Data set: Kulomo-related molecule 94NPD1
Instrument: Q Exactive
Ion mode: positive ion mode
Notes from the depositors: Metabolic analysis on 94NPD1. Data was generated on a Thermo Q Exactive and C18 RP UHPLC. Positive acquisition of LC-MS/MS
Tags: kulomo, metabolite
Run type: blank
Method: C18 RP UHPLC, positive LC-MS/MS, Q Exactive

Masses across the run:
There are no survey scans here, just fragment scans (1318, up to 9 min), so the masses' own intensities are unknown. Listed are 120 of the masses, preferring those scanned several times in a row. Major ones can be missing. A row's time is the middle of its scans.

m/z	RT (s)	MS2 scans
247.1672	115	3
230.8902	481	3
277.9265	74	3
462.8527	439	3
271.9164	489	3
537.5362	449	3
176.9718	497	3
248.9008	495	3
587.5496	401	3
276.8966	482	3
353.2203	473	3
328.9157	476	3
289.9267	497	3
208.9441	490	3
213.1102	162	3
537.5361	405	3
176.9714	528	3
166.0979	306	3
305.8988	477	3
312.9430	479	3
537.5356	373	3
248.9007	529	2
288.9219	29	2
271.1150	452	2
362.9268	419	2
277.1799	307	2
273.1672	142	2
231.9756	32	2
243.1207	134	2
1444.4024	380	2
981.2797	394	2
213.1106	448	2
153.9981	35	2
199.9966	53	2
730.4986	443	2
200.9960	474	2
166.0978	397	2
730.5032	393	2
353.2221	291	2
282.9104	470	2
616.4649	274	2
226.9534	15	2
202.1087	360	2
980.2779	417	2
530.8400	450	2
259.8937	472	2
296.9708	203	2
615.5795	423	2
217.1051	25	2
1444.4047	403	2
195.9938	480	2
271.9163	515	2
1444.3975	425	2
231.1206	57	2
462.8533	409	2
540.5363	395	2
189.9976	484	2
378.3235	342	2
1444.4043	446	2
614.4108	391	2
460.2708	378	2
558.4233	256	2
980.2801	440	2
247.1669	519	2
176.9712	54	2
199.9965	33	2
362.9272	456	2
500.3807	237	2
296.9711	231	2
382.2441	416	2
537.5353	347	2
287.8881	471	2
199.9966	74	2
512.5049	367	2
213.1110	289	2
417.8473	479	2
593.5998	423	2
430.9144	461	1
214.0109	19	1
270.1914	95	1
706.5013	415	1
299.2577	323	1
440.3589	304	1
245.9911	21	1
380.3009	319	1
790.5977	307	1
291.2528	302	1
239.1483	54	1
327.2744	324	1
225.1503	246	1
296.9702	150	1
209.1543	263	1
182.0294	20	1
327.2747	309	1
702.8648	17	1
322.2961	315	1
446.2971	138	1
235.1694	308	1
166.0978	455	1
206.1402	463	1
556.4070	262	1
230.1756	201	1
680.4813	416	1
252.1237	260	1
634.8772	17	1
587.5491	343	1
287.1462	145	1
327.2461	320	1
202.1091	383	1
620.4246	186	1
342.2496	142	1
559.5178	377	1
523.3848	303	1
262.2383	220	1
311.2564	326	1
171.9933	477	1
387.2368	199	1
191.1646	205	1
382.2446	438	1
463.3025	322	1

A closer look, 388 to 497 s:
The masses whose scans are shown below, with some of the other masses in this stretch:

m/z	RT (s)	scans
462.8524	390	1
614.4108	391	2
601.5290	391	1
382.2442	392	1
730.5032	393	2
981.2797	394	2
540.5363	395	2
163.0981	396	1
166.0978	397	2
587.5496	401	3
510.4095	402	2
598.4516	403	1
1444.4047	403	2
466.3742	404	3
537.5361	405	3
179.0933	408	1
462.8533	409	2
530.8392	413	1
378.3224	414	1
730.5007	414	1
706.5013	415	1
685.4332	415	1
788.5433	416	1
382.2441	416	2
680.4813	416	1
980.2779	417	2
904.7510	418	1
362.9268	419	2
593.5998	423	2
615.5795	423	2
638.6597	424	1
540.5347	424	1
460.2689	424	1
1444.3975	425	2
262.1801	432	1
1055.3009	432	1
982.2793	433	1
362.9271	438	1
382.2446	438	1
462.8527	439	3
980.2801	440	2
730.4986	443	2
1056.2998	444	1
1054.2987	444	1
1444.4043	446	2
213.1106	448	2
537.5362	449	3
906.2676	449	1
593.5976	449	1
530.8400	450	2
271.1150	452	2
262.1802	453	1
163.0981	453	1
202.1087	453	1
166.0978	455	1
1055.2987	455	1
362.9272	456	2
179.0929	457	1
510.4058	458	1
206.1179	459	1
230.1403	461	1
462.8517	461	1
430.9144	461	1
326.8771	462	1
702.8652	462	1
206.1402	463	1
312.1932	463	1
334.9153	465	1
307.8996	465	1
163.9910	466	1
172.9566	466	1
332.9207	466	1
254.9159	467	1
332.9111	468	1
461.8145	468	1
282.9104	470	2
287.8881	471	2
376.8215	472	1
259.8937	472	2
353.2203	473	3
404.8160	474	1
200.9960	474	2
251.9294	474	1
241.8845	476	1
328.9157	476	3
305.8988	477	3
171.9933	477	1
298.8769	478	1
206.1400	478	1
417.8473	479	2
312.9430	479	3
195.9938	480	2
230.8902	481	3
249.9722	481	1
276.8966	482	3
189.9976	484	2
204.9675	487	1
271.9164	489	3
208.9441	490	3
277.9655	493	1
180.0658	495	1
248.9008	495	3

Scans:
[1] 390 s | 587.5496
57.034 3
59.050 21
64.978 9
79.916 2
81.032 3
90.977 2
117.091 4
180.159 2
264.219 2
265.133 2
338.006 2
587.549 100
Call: [M+Na]+ of C36H72N2O2; a weak lead is N-[2-(hexadecanoylamino)ethyl]octadecanamide, CCCCCCCCCCCCCCCCCC(=O)NCCNC(=O)CCCCCCCCCCCCCCC or something close to it. Another ion of the same compound would help confirm this.
Peak formulas, by exact mass:
- 587.549 = precursor
- 117.091 = C6H13O2+
- 81.032 = C3H6NaO+
- 59.050 = C3H7O+
- 57.034 = C3H5O+

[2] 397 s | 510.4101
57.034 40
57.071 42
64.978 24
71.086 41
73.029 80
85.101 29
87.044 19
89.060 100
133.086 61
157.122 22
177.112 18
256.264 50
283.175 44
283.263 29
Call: Small ions: 89.060 C4H9O2+, 87.044 C4H7O2+, 85.101 C6H13+, 73.029 C3H5O2+, 71.086 C5H11+, 57.071 C4H9+, 57.034 C3H5O+. Possible markers: 89.060 (polyethylene glycol unit). Formula: undetermined. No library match.

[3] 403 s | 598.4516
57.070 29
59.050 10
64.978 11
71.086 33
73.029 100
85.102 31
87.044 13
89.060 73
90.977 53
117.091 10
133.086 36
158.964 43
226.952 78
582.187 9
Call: Small ions: 89.060 C4H9O2+, 87.044 C4H7O2+, 85.102 C6H13+, 73.029 C3H5O2+, 71.086 C5H11+, 59.050 C3H7O+, 57.070 C4H9+. Possible markers: 89.060 (polyethylene glycol unit). Formula: undetermined. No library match.

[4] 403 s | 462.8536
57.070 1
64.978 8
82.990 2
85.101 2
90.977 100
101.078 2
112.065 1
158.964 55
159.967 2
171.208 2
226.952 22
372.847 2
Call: Probably not a sample metabolite as such: salt cluster ion, C4H8O10Cl2Na6K+.

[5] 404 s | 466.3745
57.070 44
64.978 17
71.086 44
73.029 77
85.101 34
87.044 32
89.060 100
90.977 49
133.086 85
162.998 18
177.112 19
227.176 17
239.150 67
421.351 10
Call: Ion C24H52NO7+, likely [M+NH4]+ of C24H48O7; structure open. Class: Carboxylic acids and derivatives.
Chance of each structure for C24H48O7 [M+NH4]+:
- CCCCCCCCCCCCCC(=O)OCCOCCOCCOCCOCCO, p=7%
- CCCCCCCCCCCCCOCCOCCOCCOCCOCCOC=O (in silico), p=7%
- CCCCCCCCCCCCOCCOCCOCCOCCOCCOC(C)=O, p=4%
- other, p=82%
Peak formulas, by exact mass:
- 421.351 = C23H49O6+ loss of CH3NO
- 239.150 = C10H23O6+
- 87.044 = C4H7O2+
- 85.101 = C6H13+
- 73.029 = C3H5O2+
- 71.086 = C5H11+
- 57.070 = C4H9+

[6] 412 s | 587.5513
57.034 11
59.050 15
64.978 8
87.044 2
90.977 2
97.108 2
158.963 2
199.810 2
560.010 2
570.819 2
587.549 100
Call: [M+Na]+ of C36H72N2O2; a weak lead is N-[2-(hexadecanoylamino)ethyl]octadecanamide, CCCCCCCCCCCCCCCCCC(=O)NCCNC(=O)CCCCCCCCCCCCCCC or something close to it. Another ion of the same compound would help confirm this.
Peak formulas, by exact mass:
- 587.549 = precursor
- 87.044 = C4H7O2+
- 59.050 = C3H7O+
- 57.034 = C3H5O+

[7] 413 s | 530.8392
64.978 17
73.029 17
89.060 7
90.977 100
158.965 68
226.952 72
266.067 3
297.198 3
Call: Probably not a sample metabolite as such: salt cluster ion, C5H9O12Cl2Na7K+.

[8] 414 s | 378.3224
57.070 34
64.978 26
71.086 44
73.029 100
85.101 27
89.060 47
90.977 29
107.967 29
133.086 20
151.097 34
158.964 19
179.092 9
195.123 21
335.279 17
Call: Small ions: 89.060 C4H9O2+, 85.101 C6H13+, 73.029 C3H5O2+, 71.086 C5H11+, 57.070 C4H9+. Possible markers: 89.060 (polyethylene glycol unit). Ranked ion formulas (unconfirmed): C20H44NO5+, score 0.38. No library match.

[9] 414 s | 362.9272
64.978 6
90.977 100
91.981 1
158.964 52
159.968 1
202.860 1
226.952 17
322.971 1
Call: Reads as salt cluster ion.

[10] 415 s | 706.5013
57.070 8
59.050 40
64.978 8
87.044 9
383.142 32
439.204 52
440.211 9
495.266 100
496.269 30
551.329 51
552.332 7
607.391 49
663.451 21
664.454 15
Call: Precursor loses C3H6 to 664.454. Small ions: 87.044 C4H7O2+, 59.050 C3H7O+, 57.070 C4H9+. Formula: undetermined. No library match.

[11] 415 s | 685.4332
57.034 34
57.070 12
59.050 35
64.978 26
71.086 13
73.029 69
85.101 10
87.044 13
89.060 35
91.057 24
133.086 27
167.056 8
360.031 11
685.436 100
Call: Tentative composition C42H63NaO4P+. Another ion of the same compound would help confirm this.

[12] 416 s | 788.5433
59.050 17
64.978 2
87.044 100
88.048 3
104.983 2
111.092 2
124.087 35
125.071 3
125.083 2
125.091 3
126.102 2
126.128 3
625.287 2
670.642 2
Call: Small ions: 87.044 C4H7O2+, 59.050 C3H7O+. Formula: undetermined. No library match.

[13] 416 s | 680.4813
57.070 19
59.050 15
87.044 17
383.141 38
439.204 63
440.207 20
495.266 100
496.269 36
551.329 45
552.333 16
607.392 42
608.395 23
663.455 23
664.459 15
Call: [M+NH4]+ of C42H63O4P; best candidate, uncertain: Tris(2,4-di-tert-butylphenyl)phosphate, CC(C)(C)c1ccc(OP(=O)(Oc2ccc(C(C)(C)C)cc2C(C)(C)C)Oc2ccc(C(C)(C)C)cc2C(C)(C)C)c(C(C)(C)C)c1. Class: Organic phosphoric acids and derivatives.
Chance of each structure for C42H63O4P [M+NH4]+:
- Tris(2,4-di-tert-butylphenyl)phosphate, CC(C)(C)c1ccc(OP(=O)(Oc2ccc(C(C)(C)C)cc2C(C)(C)C)Oc2ccc(C(C)(C)C)cc2C(C)(C)C)c(C(C)(C)C)c1, p=68%
- other, p=32%
Peak formulas, by exact mass:
- 663.455 = C42H64O4P+ loss of NH3
- 607.392 = C38H56O4P+ loss of C4H11N
- 551.329 = C34H48O4P+ loss of C8H19N
- 495.266 = C30H40O4P+ loss of C12H27N
- 439.204 = C26H32O4P+
- 383.141 = C22H24O4P+
- 59.050 = C3H7O+
- 57.070 = C4H9+

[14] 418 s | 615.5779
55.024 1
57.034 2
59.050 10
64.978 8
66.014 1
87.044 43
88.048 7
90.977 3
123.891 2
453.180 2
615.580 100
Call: [M+Na]+ of C38H76N2O2; probably CCCCCCCCCCCCCCCCCC(=O)NCCNC(=O)CCCCCCCCCCCCCCCCC or a near isomer. Class: Fatty Acyls. Another ion of the same compound would help confirm this.
Peak formulas, by exact mass:
- 615.580 = precursor
- 87.044 = C4H7O2+
- 59.050 = C3H7O+
- 57.034 = C3H5O+

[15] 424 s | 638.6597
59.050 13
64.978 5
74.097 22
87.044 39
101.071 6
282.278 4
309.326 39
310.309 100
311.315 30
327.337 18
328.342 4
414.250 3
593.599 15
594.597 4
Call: Precursor loses C2H7N to 593.599. Small ions: 101.071 C4H9N2O+, 87.044 C4H7O2+, 74.097 C4H12N+, 59.050 C3H7O+. Formula: undetermined. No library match.

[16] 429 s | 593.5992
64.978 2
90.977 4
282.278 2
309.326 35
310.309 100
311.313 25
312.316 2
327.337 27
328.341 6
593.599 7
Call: Appears at about the same time as scan 14, and together they fit one molecule, C38H76N2O2, as [M+Na]+ there and [M+H]+ here. [M+H]+ of C38H76N2O2; probably CCCCCCCCCCCCCCCCCC(=O)NCCNC(=O)CCCCCCCCCCCCCCCCC or a near isomer. Class: Fatty Acyls.
Peak formulas, by exact mass:
- 593.599 = precursor
- 327.337 = C20H43N2O+
- 310.309 = C20H40NO+
- 309.326 = C20H41N2+

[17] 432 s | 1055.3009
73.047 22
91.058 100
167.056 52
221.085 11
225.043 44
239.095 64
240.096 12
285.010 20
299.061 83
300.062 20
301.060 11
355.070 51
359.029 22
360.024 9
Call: Reads as siloxane background ion.

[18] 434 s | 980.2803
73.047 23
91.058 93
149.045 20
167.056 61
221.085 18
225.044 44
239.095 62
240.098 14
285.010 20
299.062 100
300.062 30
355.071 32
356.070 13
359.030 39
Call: Reads as siloxane background ion.

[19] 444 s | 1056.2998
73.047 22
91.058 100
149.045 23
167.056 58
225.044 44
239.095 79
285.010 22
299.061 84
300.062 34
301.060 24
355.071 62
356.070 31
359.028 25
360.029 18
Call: Reads as siloxane background ion.

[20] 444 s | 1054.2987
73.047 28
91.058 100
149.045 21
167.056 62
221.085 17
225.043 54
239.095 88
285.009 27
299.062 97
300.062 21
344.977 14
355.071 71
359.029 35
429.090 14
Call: Reads as siloxane background ion.

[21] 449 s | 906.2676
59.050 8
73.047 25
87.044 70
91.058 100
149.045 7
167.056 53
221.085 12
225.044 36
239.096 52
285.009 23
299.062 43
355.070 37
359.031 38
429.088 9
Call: Reads as siloxane background ion.

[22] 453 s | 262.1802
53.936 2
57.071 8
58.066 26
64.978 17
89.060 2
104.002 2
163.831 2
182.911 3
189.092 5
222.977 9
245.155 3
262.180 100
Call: Tentative composition C16H24NO2+.
Peak formulas, by exact mass:
- 262.180 = precursor
- 245.155 = C16H21O2+ loss of NH3
- 189.092 = C12H13O2+ loss of C4H11N
- 58.066 = C3H8N+
- 57.071 = C4H9+

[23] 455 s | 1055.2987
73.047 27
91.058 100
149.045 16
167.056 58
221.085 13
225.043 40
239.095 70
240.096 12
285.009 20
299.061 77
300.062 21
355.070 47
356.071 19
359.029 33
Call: Reads as siloxane background ion.

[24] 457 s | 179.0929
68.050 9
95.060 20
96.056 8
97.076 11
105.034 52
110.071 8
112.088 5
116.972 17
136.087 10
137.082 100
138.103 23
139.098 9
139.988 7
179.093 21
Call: Ion C8H11N4O+, likely [M+H]+ of C8H10N4O; structure open.
Peak formulas, by exact mass:
- 179.093 = precursor
- 137.082 = C6H9N4+ loss of C2H2O
- 136.087 = C7H10N3+ loss of HNCO
- 112.088 = C5H10N3+ loss of C3HNO
- 110.071 = C5H8N3+ loss of C3H3NO
- 97.076 = C5H9N2+ loss of C3H2N2O
- 96.056 = C4H6N3+ loss of C4H5NO
- 95.060 = C5H7N2+ loss of C3H4N2O
- 68.050 = C4H6N+ loss of C4H5N3O

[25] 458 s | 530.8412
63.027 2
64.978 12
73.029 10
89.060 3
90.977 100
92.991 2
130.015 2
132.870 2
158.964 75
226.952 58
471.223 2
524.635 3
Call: Probably not a sample metabolite as such: salt cluster ion, C5H9O12Cl2Na7K+.

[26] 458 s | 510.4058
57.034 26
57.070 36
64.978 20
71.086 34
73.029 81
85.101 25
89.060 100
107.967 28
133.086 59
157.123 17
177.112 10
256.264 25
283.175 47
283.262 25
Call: Small ions: 89.060 C4H9O2+, 85.101 C6H13+, 73.029 C3H5O2+, 71.086 C5H11+, 57.070 C4H9+, 57.034 C3H5O+. Possible markers: 89.060 (polyethylene glycol unit). Formula: undetermined. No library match.

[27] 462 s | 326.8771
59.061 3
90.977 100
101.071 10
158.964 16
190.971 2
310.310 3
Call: Reads as inorganic or metal-containing ion. This scan alone may not settle the call.

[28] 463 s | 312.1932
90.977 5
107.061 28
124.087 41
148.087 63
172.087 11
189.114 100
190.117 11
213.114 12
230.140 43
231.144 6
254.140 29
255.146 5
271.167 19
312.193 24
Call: Ranked ion formulas (unconfirmed): C15H26N3O4+, score 0.86. If right, neutral C15H25N3O4, [M+H]+. If C15H26N3O4+: assigned ions: 271.167 C13H23N2O4+, 254.140 C13H20NO4+, 230.140 C11H20NO4+, 213.114 C11H17O4+, 189.114 C9H17O4+, 148.087 C8H10N3+, 124.087 C6H10N3+, 107.061 C6H7N2+. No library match.

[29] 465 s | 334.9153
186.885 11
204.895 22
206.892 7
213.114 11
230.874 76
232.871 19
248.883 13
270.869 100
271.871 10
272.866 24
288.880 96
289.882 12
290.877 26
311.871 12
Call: Reads as inorganic or metal-containing ion.

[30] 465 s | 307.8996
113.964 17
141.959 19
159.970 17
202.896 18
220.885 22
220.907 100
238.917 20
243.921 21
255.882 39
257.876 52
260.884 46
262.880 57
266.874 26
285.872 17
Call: Reads as inorganic or metal-containing ion.

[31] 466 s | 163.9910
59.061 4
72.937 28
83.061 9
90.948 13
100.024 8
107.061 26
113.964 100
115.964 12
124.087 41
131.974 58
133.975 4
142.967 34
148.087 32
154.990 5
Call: Reads as inorganic or metal-containing ion.

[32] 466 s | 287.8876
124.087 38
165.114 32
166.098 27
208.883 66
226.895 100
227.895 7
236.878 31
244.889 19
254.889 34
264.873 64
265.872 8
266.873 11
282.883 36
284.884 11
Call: Reads as inorganic or metal-containing ion.

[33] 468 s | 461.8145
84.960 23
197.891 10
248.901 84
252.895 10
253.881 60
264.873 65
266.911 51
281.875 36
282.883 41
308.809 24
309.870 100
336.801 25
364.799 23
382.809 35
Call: Reads as inorganic or metal-containing ion.

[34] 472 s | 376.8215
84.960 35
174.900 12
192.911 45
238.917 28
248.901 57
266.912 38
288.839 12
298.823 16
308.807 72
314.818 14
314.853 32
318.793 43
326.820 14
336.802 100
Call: Reads as inorganic or metal-containing ion.

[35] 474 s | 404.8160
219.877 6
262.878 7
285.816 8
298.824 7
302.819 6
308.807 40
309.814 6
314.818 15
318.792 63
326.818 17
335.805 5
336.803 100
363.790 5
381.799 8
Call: Reads as inorganic or metal-containing ion.

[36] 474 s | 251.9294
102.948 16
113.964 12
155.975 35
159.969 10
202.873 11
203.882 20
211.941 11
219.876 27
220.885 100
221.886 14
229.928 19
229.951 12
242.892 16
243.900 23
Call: Reads as inorganic or metal-containing ion.

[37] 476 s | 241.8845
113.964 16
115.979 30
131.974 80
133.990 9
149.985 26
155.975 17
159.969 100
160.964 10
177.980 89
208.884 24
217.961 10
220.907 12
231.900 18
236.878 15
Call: Reads as inorganic or metal-containing ion.

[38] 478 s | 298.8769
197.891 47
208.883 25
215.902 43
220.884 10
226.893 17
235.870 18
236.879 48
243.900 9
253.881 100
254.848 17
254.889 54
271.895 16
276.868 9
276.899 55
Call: Reads as inorganic or metal-containing ion.

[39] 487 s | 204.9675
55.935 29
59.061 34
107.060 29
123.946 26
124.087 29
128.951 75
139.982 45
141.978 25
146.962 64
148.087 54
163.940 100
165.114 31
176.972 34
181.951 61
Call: Reads as inorganic or metal-containing ion.

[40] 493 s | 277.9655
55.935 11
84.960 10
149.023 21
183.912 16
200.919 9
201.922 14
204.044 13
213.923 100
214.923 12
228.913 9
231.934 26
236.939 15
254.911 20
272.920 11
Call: Reads as inorganic or metal-containing ion.

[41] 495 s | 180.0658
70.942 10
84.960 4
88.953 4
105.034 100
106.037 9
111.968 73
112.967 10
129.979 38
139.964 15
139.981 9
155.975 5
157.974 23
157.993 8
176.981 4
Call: Ion formula C9H10NO3+; adduct and structure open. Much of the strong signal is not assigned to this ion.

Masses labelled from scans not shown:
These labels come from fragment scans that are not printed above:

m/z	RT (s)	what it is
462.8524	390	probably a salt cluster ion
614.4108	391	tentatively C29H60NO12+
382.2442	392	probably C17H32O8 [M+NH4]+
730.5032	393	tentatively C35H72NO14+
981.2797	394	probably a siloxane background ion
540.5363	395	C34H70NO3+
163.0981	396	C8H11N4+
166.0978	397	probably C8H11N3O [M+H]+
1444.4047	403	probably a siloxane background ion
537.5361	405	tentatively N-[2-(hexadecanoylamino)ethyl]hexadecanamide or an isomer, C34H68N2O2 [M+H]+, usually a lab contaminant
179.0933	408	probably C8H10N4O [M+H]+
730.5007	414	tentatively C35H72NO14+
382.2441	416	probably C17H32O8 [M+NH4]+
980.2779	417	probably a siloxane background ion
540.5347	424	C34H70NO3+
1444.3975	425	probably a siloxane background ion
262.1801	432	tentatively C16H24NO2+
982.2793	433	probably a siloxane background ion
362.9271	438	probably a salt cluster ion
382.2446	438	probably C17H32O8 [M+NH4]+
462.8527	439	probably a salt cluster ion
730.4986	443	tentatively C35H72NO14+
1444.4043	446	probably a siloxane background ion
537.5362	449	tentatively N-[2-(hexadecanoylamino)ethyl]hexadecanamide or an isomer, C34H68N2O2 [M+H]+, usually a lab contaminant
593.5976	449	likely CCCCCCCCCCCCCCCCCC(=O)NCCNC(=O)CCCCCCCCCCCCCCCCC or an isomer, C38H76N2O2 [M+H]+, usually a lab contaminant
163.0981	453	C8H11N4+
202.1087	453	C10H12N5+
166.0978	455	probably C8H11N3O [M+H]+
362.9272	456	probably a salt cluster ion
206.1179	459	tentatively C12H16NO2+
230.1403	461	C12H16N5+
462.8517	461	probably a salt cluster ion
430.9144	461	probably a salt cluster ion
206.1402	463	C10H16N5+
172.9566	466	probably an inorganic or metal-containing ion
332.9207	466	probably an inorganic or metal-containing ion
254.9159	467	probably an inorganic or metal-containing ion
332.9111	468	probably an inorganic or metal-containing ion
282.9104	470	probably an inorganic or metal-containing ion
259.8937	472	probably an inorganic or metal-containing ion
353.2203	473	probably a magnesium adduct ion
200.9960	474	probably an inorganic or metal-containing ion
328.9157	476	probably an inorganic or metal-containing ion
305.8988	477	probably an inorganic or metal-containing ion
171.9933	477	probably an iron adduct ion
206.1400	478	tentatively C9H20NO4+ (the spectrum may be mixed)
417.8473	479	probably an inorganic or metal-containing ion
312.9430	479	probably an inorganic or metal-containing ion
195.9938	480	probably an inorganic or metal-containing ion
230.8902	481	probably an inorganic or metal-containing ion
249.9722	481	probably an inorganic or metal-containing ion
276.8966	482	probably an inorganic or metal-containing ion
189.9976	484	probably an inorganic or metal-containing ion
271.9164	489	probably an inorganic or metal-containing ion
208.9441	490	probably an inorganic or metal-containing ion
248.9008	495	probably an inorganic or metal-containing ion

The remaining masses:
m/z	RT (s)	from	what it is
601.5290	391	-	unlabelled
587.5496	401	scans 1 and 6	tentatively N-[2-(hexadecanoylamino)ethyl]octadecanamide or an isomer, C36H72N2O2 [M+Na]+, usually a lab contaminant
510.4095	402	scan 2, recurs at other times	unlabelled (perhaps background, or a peak's tail)
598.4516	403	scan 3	unlabelled
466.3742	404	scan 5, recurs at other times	probably C24H48O7 [M+NH4]+ (perhaps background, or a peak's tail)
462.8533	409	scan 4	probably a salt cluster ion
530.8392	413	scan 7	probably a salt cluster ion
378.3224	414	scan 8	unlabelled
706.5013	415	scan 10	unlabelled
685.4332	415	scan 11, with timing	probably [M+Na]+ of the molecule that gives 680.4813 (tentatively Tris(2,4-di-tert-butylphenyl)phosphate), usually a lab contaminant
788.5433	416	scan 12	unlabelled
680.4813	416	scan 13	tentatively Tris(2,4-di-tert-butylphenyl)phosphate, C42H63O4P [M+NH4]+, usually a lab contaminant
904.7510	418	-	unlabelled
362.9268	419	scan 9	probably a salt cluster ion
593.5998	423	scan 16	likely CCCCCCCCCCCCCCCCCC(=O)NCCNC(=O)CCCCCCCCCCCCCCCCC or an isomer, C38H76N2O2 [M+H]+, usually a lab contaminant
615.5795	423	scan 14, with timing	probably [M+Na]+ of the molecule that gives 593.5998 (C38H76N2O2), usually a lab contaminant
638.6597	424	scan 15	unlabelled
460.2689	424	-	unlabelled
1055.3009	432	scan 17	probably a siloxane background ion
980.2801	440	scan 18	probably a siloxane background ion
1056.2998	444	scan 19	probably a siloxane background ion
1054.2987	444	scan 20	probably a siloxane background ion
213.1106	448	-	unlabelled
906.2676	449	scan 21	probably a siloxane background ion
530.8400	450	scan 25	probably a salt cluster ion
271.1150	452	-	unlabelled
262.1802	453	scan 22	tentatively C16H24NO2+
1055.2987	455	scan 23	probably a siloxane background ion
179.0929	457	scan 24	probably C8H10N4O [M+H]+
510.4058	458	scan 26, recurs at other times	unlabelled (perhaps background, or a peak's tail)
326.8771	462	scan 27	probably an inorganic or metal-containing ion
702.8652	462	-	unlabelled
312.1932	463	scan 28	unlabelled
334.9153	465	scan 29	probably an inorganic or metal-containing ion
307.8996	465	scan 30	probably an inorganic or metal-containing ion
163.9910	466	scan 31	probably an inorganic or metal-containing ion
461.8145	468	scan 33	probably an inorganic or metal-containing ion
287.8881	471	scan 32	probably an inorganic or metal-containing ion
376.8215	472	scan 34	probably an inorganic or metal-containing ion
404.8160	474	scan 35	probably an inorganic or metal-containing ion
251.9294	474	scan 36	probably an inorganic or metal-containing ion
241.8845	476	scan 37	probably an inorganic or metal-containing ion
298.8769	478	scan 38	probably an inorganic or metal-containing ion
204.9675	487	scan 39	probably an inorganic or metal-containing ion
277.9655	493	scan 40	probably an inorganic or metal-containing ion
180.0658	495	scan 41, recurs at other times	probably C9H10NO3+ (the spectrum may be mixed) (perhaps background, or a peak's tail)

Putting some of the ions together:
- At 416 s, 2 masses probably come from one molecule, tentatively Tris(2,4-di-tert-butylphenyl)phosphate (C42H63O4P), usually a lab contaminant: 680.4813 [M+NH4]+ and 685.4332 [M+Na]+.
- At 423 s, 2 masses probably come from one molecule, likely CCCCCCCCCCCCCCCCCC(=O)NCCNC(=O)CCCCCCCCCCCCCCCCC or an isomer (C38H76N2O2), usually a lab contaminant: 593.5998 [M+H]+ and 615.5795 [M+Na]+.